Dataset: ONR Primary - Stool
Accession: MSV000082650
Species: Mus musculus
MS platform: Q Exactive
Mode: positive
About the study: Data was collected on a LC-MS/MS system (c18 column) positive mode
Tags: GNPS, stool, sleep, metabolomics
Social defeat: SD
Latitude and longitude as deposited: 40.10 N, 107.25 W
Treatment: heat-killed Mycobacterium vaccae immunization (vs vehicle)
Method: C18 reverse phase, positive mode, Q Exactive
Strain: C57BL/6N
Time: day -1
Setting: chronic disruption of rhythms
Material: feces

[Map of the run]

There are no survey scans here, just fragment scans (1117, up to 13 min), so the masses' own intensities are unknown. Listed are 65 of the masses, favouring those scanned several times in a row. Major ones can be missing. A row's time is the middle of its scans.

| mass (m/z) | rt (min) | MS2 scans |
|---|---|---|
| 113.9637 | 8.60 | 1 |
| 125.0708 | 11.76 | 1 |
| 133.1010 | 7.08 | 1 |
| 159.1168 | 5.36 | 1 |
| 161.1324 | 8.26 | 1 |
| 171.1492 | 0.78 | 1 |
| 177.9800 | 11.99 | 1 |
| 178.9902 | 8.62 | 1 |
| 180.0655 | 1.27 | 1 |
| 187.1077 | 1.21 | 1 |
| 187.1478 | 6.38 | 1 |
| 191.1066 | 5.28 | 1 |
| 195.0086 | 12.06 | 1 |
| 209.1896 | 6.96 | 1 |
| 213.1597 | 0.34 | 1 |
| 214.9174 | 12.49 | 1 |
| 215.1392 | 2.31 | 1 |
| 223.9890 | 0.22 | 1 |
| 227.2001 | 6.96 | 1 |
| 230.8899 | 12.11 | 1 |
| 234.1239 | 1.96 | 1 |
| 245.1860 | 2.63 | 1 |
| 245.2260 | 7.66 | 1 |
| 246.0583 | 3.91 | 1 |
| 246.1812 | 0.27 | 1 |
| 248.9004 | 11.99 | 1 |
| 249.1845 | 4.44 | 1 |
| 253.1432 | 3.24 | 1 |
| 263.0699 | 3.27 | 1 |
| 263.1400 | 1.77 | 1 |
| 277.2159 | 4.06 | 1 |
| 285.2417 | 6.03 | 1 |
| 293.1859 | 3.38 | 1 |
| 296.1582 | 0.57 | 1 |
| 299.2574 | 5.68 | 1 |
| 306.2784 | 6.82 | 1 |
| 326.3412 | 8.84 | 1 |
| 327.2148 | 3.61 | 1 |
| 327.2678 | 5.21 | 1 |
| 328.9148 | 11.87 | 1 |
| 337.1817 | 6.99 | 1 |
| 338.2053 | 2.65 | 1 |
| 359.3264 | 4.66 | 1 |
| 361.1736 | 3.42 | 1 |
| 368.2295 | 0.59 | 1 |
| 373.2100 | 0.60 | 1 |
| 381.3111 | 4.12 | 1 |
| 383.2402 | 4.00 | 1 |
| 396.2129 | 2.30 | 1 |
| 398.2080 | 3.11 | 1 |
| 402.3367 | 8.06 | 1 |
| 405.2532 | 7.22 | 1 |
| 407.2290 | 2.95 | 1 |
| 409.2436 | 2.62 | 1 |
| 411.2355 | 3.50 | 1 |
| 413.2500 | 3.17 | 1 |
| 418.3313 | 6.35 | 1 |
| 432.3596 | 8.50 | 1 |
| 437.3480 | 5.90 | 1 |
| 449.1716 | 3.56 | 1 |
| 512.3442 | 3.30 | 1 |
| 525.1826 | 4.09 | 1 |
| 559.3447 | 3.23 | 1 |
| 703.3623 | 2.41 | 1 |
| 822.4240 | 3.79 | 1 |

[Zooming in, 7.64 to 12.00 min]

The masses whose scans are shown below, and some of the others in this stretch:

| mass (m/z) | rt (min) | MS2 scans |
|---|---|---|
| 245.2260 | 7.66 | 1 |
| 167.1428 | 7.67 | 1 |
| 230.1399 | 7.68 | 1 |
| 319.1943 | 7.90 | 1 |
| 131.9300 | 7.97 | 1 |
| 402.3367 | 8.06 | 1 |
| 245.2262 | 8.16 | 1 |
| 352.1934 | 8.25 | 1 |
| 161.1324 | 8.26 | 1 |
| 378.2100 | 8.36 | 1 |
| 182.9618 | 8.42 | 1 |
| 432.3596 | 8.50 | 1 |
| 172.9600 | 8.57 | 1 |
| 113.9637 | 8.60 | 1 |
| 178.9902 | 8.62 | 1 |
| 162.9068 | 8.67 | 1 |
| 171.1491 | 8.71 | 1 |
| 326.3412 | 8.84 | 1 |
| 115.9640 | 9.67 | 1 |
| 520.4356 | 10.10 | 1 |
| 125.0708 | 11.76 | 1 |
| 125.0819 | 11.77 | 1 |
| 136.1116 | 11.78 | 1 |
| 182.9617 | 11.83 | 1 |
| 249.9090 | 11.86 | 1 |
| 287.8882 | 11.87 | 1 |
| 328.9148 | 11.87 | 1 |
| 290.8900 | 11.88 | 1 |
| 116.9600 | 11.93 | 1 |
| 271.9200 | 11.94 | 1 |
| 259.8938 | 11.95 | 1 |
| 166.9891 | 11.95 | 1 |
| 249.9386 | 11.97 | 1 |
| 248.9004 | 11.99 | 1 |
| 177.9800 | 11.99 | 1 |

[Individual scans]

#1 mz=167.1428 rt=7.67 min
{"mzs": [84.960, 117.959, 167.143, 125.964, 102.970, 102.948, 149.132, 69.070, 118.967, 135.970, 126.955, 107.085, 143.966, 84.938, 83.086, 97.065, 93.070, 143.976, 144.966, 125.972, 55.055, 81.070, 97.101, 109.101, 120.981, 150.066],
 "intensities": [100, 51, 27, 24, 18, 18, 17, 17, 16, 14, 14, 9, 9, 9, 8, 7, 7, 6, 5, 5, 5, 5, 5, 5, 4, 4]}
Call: Composition C11H19O+; not identified further. Some main peaks are unassigned, so the spectrum may be mixed.

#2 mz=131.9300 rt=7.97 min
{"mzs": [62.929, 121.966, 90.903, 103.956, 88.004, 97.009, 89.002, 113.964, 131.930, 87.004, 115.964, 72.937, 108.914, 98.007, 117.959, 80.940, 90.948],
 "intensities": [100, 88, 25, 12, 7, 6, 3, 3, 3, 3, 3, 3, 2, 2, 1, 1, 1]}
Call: Likely inorganic or metal-containing ion.

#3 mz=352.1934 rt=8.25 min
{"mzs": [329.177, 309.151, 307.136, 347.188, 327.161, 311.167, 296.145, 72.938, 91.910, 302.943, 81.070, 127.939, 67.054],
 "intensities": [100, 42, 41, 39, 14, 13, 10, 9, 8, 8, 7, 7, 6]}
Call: Mass differences fit C2H7N to 307.136. Fragments with one fitting formula: 81.070 C6H9+, 67.054 C5H7+.

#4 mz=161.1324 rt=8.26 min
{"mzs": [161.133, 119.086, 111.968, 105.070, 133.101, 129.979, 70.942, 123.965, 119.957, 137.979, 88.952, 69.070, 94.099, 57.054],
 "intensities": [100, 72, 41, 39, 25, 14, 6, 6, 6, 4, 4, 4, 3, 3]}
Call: Composition C12H17+; not identified further. This scan alone may not settle the call.
Peaks: 69.070 = C5H9+ (loss of C7H8); 105.070 = C8H9+ (loss of C4H8); 119.086 = C9H11+ (loss of C3H6); 133.101 = C10H13+ (loss of C2H4); 161.133 = C12H17+ precursor

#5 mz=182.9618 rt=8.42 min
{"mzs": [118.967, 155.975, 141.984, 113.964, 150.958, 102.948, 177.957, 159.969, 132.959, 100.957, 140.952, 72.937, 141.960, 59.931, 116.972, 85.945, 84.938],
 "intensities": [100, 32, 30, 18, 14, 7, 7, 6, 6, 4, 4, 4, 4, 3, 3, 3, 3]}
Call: Likely inorganic or metal-containing ion.

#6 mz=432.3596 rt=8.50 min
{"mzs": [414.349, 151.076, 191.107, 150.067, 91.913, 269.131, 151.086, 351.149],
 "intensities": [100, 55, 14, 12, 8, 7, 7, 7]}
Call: Formula candidates: C26H46N3O2+ 0.50. If right, neutral C26H45N3O2, [M+H]+. Assuming C26H46N3O2+: fragments: 414.349 C26H44N3O+, 191.107 C12H15O2+, 151.086 C8H11N2O+, 151.076 C9H11O2+. Mass differences fit H2O to 414.349.

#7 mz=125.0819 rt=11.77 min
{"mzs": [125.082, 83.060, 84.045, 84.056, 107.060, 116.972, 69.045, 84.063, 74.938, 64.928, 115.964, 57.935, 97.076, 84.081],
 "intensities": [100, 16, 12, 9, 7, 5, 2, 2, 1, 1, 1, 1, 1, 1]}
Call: Tentative composition C5H9N4+.
Peaks: 69.045 = C3H5N2+ (loss of C2H4N2); 83.060 = C4H7N2+ (loss of CH2N2); 84.056 = C3H6N3+ (loss of C2H3N); 125.082 = C5H9N4+ precursor

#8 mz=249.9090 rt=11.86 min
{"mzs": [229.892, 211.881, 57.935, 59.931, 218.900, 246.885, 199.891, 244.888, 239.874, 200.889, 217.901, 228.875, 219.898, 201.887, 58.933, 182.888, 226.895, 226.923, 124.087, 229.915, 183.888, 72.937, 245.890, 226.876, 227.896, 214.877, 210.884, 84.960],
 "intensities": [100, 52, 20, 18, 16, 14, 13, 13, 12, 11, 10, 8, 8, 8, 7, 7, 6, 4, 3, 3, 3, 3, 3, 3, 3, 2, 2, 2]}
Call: Likely inorganic or metal-containing ion.

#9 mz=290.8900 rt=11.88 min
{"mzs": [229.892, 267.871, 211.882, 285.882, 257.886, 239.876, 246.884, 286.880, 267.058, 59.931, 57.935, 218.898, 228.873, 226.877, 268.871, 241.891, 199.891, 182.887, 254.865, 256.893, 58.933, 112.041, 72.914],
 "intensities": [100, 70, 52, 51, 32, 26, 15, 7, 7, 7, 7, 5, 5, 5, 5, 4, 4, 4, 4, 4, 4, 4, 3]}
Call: Likely inorganic or metal-containing ion.

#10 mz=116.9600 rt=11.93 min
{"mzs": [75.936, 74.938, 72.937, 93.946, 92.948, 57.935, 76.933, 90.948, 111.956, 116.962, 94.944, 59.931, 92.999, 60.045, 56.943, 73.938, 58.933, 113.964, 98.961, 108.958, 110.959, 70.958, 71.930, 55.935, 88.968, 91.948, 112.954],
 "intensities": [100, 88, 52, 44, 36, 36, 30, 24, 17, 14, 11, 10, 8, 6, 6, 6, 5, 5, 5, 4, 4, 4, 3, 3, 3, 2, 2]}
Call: Likely inorganic or metal-containing ion.

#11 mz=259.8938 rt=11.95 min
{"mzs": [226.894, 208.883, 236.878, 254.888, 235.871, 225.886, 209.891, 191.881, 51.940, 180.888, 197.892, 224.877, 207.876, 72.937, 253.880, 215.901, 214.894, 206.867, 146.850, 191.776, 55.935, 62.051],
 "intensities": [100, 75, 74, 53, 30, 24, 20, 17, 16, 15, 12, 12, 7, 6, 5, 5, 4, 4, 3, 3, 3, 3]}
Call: Likely inorganic or metal-containing ion.

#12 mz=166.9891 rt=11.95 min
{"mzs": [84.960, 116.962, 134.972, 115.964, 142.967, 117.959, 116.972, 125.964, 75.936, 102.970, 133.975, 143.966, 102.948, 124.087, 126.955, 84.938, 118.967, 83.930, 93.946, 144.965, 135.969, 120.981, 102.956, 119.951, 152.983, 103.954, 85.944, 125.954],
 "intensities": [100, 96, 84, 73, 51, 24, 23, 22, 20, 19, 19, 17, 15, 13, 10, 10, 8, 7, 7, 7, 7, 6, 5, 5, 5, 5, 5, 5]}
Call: Likely inorganic or metal-containing ion.

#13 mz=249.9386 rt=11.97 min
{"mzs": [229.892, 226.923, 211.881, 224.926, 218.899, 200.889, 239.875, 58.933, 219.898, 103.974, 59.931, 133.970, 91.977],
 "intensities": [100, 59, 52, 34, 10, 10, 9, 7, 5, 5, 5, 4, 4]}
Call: Likely inorganic or metal-containing ion.

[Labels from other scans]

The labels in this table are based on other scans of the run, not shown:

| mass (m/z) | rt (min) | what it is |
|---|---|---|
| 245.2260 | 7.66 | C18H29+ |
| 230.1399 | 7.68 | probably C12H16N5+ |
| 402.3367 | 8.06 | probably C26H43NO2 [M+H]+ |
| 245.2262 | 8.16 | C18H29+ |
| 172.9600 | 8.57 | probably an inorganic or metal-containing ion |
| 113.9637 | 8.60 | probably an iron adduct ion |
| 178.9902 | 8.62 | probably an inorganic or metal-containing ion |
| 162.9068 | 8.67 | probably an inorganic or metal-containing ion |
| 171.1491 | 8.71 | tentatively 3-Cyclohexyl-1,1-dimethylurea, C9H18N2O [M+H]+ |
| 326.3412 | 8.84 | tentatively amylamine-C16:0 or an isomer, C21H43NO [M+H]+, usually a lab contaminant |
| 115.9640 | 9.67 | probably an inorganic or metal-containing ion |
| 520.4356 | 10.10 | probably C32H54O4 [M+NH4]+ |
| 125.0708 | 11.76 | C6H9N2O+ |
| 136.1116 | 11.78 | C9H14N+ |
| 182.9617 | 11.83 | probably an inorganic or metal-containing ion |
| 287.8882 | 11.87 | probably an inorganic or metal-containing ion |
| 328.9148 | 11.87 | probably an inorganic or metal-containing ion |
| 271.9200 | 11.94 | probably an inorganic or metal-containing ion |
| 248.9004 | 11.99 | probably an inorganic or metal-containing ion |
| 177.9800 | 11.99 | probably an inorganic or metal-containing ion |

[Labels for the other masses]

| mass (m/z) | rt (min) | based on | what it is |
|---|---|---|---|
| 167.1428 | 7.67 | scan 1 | probably C11H19O+ (the spectrum may be mixed) |
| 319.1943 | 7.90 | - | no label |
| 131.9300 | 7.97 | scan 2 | probably an inorganic or metal-containing ion |
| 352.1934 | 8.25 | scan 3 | no label |
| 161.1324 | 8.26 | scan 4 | probably C12H17+ |
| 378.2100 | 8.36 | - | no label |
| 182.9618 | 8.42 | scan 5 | probably an inorganic or metal-containing ion |
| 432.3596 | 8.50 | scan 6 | no label |
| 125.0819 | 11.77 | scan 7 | tentatively C5H9N4+ |
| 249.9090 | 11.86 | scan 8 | probably an inorganic or metal-containing ion |
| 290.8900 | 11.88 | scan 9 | probably an inorganic or metal-containing ion |
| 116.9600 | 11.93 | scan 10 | probably an inorganic or metal-containing ion |
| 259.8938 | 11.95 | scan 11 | probably an inorganic or metal-containing ion |
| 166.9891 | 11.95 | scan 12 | probably an inorganic or metal-containing ion |
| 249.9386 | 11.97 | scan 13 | probably an inorganic or metal-containing ion |